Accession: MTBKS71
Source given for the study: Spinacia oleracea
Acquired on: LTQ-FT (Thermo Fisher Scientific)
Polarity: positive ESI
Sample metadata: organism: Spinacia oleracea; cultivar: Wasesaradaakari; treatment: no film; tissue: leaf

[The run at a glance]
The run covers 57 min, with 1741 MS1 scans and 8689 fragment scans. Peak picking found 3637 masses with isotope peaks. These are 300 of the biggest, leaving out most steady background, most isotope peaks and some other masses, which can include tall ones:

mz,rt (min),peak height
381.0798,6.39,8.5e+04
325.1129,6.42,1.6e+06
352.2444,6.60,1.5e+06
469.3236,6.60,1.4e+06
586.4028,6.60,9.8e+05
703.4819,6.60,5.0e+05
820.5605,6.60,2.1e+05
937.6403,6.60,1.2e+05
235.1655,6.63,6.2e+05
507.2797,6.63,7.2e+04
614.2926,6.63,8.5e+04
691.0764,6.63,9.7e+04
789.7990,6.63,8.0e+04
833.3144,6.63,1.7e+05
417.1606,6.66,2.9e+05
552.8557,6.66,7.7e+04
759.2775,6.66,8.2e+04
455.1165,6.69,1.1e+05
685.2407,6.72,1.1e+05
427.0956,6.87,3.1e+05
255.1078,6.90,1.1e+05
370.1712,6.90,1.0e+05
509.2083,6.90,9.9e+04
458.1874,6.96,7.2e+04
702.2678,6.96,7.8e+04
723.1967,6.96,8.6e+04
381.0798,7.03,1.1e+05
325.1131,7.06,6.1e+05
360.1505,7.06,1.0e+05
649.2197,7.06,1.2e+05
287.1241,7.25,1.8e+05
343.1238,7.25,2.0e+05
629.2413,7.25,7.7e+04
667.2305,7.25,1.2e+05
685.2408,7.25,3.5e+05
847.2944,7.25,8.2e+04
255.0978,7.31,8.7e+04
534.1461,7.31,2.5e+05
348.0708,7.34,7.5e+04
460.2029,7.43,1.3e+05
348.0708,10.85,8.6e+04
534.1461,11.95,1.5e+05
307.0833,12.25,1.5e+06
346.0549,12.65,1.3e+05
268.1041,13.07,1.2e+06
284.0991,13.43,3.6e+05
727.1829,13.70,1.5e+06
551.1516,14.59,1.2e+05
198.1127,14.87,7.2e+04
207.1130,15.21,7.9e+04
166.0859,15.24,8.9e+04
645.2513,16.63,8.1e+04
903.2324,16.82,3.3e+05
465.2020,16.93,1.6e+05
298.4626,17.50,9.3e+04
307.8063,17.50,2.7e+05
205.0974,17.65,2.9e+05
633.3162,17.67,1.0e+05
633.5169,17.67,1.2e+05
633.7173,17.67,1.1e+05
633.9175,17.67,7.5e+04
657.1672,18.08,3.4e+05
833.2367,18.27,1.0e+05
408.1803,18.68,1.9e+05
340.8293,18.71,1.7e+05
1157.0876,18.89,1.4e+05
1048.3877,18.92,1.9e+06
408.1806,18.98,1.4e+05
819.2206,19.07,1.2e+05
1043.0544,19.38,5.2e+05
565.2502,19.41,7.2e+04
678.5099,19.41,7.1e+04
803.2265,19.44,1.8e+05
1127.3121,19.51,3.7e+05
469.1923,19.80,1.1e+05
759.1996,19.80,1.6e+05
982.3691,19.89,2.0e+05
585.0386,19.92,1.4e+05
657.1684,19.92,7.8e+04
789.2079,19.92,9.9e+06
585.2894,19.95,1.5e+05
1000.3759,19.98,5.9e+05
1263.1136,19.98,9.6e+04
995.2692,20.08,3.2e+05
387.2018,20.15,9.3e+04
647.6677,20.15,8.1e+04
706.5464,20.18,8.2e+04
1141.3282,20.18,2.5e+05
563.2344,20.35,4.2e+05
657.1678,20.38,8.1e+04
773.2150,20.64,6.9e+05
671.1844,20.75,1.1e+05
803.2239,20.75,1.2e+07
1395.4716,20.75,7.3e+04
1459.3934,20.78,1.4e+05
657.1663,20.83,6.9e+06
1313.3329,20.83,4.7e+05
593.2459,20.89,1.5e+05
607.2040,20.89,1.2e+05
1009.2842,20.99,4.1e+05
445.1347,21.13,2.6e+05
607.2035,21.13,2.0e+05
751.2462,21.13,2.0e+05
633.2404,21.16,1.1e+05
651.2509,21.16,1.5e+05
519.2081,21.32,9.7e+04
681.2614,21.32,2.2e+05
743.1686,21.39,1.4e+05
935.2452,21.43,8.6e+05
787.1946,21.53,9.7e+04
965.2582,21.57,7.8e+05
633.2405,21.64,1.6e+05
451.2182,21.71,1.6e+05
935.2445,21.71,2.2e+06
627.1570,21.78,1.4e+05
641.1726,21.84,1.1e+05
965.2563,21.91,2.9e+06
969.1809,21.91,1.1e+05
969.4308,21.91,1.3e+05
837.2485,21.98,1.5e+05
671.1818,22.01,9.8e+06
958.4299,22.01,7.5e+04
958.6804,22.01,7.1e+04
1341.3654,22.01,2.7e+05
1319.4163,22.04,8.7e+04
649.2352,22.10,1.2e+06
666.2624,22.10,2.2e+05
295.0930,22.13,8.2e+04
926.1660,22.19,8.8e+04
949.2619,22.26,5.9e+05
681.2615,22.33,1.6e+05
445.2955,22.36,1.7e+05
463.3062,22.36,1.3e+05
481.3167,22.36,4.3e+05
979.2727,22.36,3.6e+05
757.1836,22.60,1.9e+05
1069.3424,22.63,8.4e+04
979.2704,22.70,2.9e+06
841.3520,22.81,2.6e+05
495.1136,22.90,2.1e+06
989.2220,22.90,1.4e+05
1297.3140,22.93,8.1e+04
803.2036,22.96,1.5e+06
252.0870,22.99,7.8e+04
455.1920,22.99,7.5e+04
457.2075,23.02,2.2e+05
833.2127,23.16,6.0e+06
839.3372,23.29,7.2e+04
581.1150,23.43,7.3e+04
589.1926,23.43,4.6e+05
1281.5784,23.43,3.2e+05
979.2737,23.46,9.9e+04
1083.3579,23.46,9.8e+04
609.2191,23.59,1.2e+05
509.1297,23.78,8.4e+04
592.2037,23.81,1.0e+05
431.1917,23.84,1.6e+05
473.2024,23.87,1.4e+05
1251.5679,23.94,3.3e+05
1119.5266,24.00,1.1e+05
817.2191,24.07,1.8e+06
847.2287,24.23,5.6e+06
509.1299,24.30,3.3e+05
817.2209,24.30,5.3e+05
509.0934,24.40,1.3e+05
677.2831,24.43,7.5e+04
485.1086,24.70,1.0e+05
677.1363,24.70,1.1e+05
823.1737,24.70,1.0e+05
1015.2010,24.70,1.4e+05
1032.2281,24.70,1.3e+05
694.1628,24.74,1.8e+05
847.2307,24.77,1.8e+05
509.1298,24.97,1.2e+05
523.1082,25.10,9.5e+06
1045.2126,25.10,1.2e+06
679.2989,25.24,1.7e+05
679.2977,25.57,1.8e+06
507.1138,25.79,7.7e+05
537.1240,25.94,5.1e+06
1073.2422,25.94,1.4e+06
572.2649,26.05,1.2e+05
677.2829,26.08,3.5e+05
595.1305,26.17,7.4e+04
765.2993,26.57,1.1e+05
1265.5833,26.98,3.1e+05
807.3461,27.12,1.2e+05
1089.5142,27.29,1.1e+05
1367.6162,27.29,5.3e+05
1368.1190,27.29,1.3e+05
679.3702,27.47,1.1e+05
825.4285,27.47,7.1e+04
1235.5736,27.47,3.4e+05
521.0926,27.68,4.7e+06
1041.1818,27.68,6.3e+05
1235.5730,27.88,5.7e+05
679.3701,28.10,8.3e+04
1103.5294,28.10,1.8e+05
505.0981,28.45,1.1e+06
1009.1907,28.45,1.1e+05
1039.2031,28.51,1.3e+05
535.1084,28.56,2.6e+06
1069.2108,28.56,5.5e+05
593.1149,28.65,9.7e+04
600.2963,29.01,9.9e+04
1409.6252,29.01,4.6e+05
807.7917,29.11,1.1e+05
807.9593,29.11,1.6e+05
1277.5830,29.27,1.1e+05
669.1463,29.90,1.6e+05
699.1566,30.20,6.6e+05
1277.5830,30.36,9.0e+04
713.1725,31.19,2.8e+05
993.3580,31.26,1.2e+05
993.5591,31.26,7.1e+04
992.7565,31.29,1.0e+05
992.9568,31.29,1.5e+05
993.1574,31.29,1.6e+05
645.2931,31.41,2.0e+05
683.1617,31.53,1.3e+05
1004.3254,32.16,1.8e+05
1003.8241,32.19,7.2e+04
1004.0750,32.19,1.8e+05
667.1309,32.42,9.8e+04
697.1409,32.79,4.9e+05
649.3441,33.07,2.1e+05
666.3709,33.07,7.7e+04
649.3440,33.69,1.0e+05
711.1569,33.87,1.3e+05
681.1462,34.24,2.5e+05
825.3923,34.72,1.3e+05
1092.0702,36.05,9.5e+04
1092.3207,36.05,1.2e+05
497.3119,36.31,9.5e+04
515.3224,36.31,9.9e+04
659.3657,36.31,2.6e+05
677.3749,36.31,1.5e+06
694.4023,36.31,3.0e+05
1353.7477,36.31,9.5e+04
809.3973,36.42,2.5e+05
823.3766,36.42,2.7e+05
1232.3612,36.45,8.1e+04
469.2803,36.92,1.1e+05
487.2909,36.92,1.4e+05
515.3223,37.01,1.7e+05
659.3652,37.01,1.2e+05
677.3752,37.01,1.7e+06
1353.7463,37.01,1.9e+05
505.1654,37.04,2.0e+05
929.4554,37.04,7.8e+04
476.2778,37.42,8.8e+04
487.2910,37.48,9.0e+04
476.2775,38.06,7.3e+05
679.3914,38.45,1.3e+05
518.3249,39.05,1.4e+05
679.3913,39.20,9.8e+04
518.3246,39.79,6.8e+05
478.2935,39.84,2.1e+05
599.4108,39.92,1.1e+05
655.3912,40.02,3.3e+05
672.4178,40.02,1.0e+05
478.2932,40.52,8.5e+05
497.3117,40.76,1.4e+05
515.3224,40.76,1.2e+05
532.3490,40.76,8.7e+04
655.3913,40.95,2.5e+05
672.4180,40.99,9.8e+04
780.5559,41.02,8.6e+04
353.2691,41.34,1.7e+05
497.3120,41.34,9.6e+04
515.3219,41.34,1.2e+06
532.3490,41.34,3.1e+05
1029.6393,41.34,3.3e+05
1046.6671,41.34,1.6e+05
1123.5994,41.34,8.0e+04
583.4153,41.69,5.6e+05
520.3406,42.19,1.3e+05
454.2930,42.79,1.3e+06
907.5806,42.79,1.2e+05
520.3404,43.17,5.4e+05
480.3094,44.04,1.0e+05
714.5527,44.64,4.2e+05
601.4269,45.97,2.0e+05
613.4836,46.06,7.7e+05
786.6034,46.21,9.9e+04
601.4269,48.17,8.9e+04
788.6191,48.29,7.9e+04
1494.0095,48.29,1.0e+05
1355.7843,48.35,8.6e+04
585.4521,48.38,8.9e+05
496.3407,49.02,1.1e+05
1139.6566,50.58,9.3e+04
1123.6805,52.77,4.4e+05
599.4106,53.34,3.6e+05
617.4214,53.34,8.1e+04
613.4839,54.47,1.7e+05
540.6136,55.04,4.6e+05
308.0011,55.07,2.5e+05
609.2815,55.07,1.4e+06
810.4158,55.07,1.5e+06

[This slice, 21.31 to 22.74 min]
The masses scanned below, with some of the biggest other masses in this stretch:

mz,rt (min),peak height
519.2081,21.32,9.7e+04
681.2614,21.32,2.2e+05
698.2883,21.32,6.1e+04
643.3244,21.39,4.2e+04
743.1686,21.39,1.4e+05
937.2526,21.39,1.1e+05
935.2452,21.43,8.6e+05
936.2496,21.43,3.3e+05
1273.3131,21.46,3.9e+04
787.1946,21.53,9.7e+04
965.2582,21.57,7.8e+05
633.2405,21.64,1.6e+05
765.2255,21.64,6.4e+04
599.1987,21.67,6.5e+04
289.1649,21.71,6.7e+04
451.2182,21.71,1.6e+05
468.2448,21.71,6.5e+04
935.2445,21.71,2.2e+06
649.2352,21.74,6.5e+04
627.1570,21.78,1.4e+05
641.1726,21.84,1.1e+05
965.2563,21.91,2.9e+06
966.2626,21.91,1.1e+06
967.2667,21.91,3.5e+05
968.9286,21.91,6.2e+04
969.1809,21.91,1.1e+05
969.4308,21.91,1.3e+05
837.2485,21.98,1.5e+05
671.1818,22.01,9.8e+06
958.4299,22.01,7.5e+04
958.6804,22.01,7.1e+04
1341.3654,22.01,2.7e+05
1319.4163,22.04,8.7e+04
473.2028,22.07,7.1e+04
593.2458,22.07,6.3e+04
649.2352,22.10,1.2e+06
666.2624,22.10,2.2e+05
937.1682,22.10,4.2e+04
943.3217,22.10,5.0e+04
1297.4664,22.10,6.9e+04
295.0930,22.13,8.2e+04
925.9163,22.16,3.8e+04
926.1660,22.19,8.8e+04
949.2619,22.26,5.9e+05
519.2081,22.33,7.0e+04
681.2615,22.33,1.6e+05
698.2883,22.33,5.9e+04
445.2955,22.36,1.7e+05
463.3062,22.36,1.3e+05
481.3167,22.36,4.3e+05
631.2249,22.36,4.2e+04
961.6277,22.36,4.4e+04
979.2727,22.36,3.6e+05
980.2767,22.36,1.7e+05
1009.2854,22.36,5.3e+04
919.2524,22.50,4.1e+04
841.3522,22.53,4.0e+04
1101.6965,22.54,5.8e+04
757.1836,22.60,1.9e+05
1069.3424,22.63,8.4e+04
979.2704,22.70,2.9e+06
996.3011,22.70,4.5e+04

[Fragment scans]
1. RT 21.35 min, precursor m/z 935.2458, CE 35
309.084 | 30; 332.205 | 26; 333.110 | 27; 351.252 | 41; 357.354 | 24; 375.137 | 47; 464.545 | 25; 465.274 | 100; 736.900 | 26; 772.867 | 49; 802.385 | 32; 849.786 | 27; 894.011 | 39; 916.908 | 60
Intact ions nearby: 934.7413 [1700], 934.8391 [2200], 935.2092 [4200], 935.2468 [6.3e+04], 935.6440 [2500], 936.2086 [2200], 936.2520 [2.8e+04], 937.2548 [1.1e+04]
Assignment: Tentative composition C42H47O24+. This scan alone may not settle the call. Much of the strong signal is not assigned to this ion.

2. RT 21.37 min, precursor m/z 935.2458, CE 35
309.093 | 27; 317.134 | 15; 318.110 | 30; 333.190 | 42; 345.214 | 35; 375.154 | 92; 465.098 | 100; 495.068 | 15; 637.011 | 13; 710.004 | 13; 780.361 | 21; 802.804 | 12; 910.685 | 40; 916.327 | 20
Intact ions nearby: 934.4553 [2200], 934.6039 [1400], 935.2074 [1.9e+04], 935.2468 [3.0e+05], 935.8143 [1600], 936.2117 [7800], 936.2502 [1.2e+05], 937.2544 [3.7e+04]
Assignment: Tentative composition C42H47O24+. Estimated probability 0.76.
Possible structures for C42H46O24 [M+H]+ (probability): COc1cc(C=CC(=O)OCC2OC(OC3C(Oc4c(-c5ccc(O)c(O)c5)oc5cc(OC6OC(CO)C(O)C(O)C6O)cc(O)c5c4=O)OCC(O)C3O)C(O)C(O)C2O)ccc1O, p=0.06; COc1cc(C=CC(=O)OC2C(OC3C(Oc4c(-c5ccc(O)c(O)c5)oc5cc(OC6OC(CO)C(O)C(O)C6O)cc(O)c5c4=O)OC(CO)C(O)C3O)OCC(O)C2O)ccc1O, p=0.04; O=C(C=Cc1ccc(O)cc1)OC1C(OC2C(Oc3c(-c4ccc(O)c(O)c4)oc4cc(OC5OC(CO)C(O)C(O)C5O)cc(O)c4c3=O)OC(CO)C(O)C2O)OC(CO)C(O)C1O, p=0.04; none of these, p=0.86
Assigned peaks: 309.093 C22H13O2+; 317.134 C25H17+; 333.190 C16H29O7+; 465.098 C28H17O7+; 637.011 C21H17O23+

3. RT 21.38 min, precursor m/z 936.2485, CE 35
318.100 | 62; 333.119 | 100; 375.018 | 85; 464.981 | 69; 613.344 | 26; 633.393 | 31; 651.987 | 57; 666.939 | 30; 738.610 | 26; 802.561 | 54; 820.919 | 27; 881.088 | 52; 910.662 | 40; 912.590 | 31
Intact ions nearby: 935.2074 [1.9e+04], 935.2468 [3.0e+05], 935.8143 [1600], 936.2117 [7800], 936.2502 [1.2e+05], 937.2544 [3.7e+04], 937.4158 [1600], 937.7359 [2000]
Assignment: Tentative composition C42H47O24+. The selected precursor is its M+1 isotope peak.

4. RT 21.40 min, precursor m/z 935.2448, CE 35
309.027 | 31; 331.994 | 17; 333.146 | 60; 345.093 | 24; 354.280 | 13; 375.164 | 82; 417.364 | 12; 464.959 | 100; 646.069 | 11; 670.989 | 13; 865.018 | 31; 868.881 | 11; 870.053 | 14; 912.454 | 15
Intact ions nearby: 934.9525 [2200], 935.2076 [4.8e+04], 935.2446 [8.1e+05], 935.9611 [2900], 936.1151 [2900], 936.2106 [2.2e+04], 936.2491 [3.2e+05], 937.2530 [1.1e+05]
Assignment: Tentative composition C42H47O24+. This scan alone may not settle the call. Estimated probability 0.74.
Assigned peaks: 333.146 C22H21O3+; 345.093 C25H13O2+; 375.164 C17H27O9+

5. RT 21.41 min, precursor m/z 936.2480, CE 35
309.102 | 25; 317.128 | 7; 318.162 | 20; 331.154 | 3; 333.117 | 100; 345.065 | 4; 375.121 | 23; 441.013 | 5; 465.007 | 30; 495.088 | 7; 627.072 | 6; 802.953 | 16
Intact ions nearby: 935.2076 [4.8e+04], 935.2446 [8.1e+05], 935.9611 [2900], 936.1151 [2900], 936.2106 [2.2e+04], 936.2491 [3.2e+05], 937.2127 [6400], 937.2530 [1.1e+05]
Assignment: Tentative composition C42H47O24+. The selected precursor is its M+1 isotope peak. Estimated probability 0.74.

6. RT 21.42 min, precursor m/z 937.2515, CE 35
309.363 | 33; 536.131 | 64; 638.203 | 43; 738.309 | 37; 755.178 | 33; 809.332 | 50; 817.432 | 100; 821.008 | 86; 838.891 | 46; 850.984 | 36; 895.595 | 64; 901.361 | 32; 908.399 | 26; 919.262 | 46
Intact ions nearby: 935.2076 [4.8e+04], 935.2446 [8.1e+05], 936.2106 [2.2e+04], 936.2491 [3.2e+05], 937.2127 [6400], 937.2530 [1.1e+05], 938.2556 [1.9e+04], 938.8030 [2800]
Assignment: Tentative composition C42H47O24+. The selected precursor is its M+2 isotope peak.

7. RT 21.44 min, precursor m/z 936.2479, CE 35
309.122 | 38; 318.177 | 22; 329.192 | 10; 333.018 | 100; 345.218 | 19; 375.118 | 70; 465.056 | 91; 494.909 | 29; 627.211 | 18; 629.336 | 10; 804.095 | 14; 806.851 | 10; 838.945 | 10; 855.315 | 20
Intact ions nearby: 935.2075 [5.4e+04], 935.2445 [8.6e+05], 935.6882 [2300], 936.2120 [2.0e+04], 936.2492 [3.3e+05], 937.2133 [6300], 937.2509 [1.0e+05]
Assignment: Tentative composition C42H47O24+. The selected precursor is its M+1 isotope peak. Estimated probability 0.74.

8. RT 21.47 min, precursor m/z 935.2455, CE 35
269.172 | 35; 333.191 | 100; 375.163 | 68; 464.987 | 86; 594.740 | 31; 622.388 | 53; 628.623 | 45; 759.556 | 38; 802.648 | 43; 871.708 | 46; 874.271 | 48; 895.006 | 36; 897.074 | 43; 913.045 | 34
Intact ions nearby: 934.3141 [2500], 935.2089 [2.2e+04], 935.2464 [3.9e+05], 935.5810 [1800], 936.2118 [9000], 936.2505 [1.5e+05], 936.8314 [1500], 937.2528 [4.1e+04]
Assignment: Tentative composition C42H47O24+. This scan alone may not settle the call. Much of the strong signal is not assigned to this ion.

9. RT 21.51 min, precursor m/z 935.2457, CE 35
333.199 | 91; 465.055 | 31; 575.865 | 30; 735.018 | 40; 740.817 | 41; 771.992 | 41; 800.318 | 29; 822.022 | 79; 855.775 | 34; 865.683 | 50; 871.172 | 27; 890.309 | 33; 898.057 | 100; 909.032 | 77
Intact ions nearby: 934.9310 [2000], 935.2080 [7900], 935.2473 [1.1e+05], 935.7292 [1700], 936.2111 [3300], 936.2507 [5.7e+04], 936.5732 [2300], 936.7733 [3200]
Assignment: Tentative composition C42H47O24+. This scan alone may not settle the call. Much of the strong signal is not assigned to this ion.

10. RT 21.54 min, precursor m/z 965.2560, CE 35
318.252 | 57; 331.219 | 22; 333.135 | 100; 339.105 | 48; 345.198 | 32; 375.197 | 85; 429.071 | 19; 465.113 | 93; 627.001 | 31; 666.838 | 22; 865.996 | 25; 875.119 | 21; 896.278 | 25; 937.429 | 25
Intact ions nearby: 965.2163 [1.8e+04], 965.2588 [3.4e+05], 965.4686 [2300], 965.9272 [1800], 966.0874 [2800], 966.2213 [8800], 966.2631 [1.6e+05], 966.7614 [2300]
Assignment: Tentative composition C43H49O25+. Estimated probability 0.57.
Assigned peaks: 333.135 C18H21O6+; 339.105 C16H19O8+; 375.197 C25H27O3+; 627.001 C19H15O24+

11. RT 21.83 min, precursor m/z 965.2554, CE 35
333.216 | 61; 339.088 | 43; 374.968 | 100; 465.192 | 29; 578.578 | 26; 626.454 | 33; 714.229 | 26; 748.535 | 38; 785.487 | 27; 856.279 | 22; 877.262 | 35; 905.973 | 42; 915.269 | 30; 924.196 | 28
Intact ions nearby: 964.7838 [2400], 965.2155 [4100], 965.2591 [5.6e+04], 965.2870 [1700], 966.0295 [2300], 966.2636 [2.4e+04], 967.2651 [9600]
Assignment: Tentative composition C43H49O25+. This scan alone may not settle the call. Much of the strong signal is not assigned to this ion.

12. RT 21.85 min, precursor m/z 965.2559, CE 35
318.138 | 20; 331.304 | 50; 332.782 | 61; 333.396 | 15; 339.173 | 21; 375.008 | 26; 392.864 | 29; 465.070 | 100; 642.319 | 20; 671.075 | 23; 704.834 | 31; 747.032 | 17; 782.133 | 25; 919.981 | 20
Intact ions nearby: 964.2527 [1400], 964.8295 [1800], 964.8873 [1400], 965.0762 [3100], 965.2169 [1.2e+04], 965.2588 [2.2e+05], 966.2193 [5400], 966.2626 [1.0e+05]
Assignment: Tentative composition C43H49O25+. This scan alone may not settle the call.

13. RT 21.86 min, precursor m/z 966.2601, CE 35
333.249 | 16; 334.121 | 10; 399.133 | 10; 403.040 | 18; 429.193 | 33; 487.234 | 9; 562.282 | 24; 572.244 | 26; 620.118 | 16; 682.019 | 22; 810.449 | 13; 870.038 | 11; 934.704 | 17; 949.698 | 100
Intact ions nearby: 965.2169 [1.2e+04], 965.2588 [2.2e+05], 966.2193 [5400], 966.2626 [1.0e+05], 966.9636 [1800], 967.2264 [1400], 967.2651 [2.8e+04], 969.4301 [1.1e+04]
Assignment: Tentative composition C43H49O25+. The selected precursor is its M+1 isotope peak.

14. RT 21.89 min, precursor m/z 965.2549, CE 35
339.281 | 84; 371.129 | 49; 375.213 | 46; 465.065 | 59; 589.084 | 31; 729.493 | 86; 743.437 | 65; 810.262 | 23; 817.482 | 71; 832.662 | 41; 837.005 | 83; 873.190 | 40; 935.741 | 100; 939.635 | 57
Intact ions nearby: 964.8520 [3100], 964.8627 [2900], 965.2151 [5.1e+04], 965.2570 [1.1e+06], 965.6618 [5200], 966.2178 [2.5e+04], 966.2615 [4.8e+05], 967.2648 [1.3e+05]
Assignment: Tentative composition C43H49O25+. This scan alone may not settle the call. Much of the strong signal is not assigned to this ion.

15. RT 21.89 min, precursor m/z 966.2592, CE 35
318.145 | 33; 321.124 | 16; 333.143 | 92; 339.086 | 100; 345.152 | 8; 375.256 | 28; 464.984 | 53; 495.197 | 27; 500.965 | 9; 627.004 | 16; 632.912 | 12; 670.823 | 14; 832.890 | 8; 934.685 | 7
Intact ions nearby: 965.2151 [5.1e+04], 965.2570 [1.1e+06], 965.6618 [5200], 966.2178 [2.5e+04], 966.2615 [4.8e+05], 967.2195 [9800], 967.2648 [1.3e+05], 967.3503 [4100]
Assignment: Tentative composition C43H49O25+. The selected precursor is its M+1 isotope peak. Estimated probability 0.72.

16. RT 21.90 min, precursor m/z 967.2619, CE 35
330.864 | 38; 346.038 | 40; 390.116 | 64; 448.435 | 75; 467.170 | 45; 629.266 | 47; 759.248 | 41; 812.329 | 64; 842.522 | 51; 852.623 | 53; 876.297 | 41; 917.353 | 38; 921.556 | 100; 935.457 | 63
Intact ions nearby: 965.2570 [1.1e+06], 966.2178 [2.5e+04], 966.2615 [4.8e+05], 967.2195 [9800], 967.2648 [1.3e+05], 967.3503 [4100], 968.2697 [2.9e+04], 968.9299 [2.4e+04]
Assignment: Tentative composition C43H49O25+. The selected precursor is its M+2 isotope peak.

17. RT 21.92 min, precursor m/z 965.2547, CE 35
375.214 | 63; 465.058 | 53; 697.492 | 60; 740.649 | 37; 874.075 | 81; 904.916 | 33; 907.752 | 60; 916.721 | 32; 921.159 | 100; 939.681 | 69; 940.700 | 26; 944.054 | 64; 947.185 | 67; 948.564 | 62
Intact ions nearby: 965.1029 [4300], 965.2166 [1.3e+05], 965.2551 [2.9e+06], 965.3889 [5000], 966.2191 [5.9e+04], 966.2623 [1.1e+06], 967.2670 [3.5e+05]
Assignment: Tentative composition C43H49O25+. This scan alone may not settle the call. Much of the strong signal is not assigned to this ion.

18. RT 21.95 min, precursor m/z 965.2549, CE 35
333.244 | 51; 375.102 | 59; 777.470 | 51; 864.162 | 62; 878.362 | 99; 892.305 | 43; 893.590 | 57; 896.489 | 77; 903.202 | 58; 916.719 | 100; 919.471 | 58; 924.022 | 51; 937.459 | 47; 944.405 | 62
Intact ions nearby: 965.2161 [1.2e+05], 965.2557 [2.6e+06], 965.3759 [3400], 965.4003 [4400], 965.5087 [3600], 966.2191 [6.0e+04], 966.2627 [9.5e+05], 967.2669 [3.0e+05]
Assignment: Tentative composition C43H49O25+. This scan alone may not settle the call. Much of the strong signal is not assigned to this ion.

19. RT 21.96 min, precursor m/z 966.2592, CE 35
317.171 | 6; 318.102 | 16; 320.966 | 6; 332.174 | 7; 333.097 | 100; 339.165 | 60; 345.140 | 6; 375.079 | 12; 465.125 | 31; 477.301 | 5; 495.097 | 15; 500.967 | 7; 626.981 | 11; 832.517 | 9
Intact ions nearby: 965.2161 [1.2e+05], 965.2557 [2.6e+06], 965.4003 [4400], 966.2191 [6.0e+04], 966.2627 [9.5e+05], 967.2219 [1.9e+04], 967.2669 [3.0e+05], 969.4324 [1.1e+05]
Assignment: Tentative composition C43H49O25+. The selected precursor is its M+1 isotope peak. Estimated probability 0.72.

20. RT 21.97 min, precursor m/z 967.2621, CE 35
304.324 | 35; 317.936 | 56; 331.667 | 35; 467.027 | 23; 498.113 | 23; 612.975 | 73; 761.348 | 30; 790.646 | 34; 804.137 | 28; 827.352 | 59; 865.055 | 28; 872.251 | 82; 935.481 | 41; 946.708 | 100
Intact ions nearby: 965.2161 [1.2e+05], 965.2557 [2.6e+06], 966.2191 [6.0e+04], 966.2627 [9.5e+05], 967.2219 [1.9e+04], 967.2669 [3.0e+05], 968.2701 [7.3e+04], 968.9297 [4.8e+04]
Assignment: Tentative composition C43H49O25+. The selected precursor is its M+2 isotope peak.

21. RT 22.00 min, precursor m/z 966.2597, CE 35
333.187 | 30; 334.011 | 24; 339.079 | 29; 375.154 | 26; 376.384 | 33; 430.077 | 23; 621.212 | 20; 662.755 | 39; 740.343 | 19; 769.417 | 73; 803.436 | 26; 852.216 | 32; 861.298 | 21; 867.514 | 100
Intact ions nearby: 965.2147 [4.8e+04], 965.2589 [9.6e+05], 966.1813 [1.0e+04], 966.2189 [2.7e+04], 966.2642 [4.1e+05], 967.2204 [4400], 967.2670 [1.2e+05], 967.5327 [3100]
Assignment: Tentative composition C43H49O25+. The selected precursor is its M+1 isotope peak.

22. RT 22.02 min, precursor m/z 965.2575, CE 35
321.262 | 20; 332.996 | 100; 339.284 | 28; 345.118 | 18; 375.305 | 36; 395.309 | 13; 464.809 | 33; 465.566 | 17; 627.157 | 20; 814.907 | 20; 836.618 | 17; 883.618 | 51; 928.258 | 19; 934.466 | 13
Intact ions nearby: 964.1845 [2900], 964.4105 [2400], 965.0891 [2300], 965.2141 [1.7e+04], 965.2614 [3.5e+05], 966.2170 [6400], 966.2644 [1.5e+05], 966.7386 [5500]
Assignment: Tentative composition C43H49O25+. This scan alone may not settle the call. Much of the strong signal is not assigned to this ion.

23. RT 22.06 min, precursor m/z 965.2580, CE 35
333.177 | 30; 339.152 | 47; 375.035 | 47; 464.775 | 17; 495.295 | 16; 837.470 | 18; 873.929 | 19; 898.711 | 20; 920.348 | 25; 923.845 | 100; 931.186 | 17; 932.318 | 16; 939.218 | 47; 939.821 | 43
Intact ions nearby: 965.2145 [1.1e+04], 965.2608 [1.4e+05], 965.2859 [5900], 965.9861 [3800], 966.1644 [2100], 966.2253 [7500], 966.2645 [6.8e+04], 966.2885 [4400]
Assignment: Tentative composition C43H49O25+. This scan alone may not settle the call. Much of the strong signal is not assigned to this ion.

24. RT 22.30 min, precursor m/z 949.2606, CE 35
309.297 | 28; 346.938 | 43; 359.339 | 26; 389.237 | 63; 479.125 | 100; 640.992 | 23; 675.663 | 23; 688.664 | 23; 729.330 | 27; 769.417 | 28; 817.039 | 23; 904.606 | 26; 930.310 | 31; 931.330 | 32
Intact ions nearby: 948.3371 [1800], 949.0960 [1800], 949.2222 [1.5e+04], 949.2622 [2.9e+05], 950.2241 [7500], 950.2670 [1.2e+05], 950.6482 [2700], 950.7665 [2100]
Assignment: Tentative composition C43H49O24+. Much of the strong signal is not assigned to this ion.

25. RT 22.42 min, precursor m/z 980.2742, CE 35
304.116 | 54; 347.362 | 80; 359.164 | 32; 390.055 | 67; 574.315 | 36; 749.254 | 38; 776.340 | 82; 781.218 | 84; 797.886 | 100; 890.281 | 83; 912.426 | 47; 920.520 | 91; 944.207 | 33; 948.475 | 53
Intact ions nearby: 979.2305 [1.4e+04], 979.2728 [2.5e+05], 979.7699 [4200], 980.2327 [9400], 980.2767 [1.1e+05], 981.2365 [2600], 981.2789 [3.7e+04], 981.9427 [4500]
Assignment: Tentative composition C44H51O25+. The selected precursor is its M+1 isotope peak.

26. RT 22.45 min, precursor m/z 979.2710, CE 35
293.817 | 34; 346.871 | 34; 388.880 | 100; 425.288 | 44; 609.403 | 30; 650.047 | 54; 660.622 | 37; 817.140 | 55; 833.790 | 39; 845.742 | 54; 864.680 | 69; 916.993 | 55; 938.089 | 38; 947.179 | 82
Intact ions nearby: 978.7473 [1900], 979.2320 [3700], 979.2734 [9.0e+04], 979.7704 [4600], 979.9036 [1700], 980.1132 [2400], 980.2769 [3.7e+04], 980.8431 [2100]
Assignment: Tentative composition C44H51O25+. This scan alone may not settle the call. Much of the strong signal is not assigned to this ion.

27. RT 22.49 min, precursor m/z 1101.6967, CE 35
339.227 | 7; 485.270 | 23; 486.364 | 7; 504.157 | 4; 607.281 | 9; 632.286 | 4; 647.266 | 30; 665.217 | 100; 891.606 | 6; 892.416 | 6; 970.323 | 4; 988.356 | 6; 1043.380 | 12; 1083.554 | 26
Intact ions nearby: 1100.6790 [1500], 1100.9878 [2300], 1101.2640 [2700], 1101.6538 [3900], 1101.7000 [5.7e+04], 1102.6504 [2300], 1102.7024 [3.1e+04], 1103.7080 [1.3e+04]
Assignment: [M+H]+ of C60H92N8O11; a weak lead is Aureobasidin A, CCC(C)C1NC(=O)C2CCCN2C(=O)C(Cc2ccccc2)N(C)C(=O)C(Cc2ccccc2)NC(=O)C(C(C)C)N(C)C(=O)C(C(C)CC)OC(=O)C(C(C)(C)O)N(C)C(=O)C(CC(C)C)NC(=O)C(C(C)C)N(C)C1=O or something close to it. Estimated probability 0.56.
Assigned peaks: 665.217 C31H33N6O11+

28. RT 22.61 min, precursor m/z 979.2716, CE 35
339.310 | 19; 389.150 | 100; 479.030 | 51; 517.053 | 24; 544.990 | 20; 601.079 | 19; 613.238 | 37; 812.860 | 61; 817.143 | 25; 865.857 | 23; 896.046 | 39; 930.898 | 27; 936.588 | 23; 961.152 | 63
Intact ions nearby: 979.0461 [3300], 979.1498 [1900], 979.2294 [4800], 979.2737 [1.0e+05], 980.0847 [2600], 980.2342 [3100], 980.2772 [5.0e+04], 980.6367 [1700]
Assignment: Tentative composition C44H51O25+. This scan alone may not settle the call. Much of the strong signal is not assigned to this ion.

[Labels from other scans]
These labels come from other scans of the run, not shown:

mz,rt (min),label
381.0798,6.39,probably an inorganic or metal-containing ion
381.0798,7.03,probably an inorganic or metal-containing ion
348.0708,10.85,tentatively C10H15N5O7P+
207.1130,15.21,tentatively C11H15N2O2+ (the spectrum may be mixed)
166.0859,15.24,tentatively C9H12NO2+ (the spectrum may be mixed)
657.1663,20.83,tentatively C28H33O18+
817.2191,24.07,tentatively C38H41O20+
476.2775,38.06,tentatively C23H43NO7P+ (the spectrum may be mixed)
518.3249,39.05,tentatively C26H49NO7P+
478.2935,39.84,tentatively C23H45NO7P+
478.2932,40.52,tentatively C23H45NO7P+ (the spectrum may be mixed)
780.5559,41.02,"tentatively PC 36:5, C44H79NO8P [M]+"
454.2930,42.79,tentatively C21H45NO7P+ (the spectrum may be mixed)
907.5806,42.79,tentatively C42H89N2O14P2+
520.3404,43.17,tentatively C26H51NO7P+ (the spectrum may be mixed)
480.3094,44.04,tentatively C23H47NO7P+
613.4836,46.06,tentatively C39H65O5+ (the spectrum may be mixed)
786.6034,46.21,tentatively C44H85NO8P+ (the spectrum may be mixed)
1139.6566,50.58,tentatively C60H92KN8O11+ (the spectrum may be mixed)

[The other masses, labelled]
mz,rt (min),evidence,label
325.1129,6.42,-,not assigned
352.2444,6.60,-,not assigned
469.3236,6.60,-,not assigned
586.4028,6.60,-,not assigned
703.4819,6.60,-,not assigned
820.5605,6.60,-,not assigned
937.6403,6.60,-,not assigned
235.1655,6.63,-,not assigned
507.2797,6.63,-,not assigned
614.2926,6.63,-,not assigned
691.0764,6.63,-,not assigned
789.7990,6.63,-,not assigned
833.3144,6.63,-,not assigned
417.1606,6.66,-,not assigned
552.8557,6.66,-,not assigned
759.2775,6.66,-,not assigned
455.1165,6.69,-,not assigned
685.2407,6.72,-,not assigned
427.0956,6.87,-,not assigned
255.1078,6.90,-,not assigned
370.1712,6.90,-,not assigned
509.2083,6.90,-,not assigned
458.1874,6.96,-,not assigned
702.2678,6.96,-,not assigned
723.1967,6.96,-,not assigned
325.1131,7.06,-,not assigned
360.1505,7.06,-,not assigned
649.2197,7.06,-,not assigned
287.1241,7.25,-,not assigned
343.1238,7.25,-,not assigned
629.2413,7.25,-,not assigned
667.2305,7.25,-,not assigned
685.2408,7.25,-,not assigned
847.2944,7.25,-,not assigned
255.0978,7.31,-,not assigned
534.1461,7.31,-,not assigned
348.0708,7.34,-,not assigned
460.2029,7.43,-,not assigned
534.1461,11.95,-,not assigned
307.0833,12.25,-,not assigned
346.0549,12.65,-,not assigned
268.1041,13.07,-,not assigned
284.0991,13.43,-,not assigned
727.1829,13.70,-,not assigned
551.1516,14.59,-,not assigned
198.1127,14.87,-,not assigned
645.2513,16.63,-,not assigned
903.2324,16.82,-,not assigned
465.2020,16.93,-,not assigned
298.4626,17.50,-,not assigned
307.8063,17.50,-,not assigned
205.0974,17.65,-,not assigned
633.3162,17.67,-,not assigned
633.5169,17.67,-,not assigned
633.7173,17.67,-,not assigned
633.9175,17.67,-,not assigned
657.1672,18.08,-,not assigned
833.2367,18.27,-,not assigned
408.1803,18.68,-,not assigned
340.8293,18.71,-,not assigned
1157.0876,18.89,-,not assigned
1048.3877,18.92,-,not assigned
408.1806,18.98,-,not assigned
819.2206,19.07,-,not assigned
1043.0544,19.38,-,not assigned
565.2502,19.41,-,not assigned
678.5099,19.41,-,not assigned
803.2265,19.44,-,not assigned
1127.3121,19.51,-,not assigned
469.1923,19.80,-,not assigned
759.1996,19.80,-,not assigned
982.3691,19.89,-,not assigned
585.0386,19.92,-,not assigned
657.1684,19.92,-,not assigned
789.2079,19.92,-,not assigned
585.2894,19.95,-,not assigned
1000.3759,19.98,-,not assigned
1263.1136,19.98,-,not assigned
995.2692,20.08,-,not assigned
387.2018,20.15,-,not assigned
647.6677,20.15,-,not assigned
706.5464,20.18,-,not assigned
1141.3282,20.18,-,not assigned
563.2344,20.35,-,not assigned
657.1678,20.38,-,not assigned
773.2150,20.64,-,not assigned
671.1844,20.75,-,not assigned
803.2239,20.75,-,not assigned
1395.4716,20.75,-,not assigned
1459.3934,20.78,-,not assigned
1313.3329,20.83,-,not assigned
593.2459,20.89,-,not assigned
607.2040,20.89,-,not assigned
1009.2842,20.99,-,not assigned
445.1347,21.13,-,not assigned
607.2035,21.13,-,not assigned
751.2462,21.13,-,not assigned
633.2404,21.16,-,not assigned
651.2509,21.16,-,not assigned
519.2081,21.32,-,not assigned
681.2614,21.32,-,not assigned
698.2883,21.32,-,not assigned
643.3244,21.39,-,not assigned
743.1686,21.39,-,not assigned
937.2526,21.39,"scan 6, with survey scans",probably an isotope peak of 935.2452
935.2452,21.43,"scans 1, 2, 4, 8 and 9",tentatively C42H47O24+ (the spectrum may be mixed)
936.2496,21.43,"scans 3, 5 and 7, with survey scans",probably an isotope peak of 935.2452
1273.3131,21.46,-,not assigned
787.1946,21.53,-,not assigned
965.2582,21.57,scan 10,tentatively C43H49O25+
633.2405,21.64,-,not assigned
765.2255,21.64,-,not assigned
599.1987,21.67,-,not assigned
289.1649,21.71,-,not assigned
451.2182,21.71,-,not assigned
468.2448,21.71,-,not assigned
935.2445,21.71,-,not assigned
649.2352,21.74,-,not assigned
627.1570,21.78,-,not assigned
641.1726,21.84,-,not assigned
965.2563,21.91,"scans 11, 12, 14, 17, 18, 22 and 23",tentatively C43H49O25+ (the spectrum may be mixed)
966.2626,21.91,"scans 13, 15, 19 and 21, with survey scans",probably an isotope peak of 965.2563
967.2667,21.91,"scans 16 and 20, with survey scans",probably an isotope peak of 965.2563
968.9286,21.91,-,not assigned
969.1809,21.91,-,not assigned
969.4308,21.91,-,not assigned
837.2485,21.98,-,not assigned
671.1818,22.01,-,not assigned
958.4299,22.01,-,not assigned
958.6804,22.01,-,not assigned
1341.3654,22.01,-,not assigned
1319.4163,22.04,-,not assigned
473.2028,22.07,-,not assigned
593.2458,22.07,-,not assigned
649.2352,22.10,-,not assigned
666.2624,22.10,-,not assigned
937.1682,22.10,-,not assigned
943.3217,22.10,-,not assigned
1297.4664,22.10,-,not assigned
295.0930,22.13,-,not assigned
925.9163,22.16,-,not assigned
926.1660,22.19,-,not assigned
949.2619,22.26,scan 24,tentatively C43H49O24+ (the spectrum may be mixed)
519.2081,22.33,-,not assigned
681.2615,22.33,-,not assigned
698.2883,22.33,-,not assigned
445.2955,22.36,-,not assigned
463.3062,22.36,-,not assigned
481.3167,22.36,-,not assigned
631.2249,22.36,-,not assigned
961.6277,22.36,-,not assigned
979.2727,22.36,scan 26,tentatively C44H51O25+ (the spectrum may be mixed)
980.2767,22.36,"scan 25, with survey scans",probably an isotope peak of 979.2727
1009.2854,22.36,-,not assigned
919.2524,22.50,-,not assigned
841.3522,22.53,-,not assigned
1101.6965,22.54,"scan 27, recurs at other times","tentatively Aureobasidin A or an isomer, C60H92N8O11 [M+H]+ (perhaps background, or a peak's tail)"
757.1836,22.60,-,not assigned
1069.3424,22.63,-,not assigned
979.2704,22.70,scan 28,tentatively C44H51O25+ (the spectrum may be mixed)
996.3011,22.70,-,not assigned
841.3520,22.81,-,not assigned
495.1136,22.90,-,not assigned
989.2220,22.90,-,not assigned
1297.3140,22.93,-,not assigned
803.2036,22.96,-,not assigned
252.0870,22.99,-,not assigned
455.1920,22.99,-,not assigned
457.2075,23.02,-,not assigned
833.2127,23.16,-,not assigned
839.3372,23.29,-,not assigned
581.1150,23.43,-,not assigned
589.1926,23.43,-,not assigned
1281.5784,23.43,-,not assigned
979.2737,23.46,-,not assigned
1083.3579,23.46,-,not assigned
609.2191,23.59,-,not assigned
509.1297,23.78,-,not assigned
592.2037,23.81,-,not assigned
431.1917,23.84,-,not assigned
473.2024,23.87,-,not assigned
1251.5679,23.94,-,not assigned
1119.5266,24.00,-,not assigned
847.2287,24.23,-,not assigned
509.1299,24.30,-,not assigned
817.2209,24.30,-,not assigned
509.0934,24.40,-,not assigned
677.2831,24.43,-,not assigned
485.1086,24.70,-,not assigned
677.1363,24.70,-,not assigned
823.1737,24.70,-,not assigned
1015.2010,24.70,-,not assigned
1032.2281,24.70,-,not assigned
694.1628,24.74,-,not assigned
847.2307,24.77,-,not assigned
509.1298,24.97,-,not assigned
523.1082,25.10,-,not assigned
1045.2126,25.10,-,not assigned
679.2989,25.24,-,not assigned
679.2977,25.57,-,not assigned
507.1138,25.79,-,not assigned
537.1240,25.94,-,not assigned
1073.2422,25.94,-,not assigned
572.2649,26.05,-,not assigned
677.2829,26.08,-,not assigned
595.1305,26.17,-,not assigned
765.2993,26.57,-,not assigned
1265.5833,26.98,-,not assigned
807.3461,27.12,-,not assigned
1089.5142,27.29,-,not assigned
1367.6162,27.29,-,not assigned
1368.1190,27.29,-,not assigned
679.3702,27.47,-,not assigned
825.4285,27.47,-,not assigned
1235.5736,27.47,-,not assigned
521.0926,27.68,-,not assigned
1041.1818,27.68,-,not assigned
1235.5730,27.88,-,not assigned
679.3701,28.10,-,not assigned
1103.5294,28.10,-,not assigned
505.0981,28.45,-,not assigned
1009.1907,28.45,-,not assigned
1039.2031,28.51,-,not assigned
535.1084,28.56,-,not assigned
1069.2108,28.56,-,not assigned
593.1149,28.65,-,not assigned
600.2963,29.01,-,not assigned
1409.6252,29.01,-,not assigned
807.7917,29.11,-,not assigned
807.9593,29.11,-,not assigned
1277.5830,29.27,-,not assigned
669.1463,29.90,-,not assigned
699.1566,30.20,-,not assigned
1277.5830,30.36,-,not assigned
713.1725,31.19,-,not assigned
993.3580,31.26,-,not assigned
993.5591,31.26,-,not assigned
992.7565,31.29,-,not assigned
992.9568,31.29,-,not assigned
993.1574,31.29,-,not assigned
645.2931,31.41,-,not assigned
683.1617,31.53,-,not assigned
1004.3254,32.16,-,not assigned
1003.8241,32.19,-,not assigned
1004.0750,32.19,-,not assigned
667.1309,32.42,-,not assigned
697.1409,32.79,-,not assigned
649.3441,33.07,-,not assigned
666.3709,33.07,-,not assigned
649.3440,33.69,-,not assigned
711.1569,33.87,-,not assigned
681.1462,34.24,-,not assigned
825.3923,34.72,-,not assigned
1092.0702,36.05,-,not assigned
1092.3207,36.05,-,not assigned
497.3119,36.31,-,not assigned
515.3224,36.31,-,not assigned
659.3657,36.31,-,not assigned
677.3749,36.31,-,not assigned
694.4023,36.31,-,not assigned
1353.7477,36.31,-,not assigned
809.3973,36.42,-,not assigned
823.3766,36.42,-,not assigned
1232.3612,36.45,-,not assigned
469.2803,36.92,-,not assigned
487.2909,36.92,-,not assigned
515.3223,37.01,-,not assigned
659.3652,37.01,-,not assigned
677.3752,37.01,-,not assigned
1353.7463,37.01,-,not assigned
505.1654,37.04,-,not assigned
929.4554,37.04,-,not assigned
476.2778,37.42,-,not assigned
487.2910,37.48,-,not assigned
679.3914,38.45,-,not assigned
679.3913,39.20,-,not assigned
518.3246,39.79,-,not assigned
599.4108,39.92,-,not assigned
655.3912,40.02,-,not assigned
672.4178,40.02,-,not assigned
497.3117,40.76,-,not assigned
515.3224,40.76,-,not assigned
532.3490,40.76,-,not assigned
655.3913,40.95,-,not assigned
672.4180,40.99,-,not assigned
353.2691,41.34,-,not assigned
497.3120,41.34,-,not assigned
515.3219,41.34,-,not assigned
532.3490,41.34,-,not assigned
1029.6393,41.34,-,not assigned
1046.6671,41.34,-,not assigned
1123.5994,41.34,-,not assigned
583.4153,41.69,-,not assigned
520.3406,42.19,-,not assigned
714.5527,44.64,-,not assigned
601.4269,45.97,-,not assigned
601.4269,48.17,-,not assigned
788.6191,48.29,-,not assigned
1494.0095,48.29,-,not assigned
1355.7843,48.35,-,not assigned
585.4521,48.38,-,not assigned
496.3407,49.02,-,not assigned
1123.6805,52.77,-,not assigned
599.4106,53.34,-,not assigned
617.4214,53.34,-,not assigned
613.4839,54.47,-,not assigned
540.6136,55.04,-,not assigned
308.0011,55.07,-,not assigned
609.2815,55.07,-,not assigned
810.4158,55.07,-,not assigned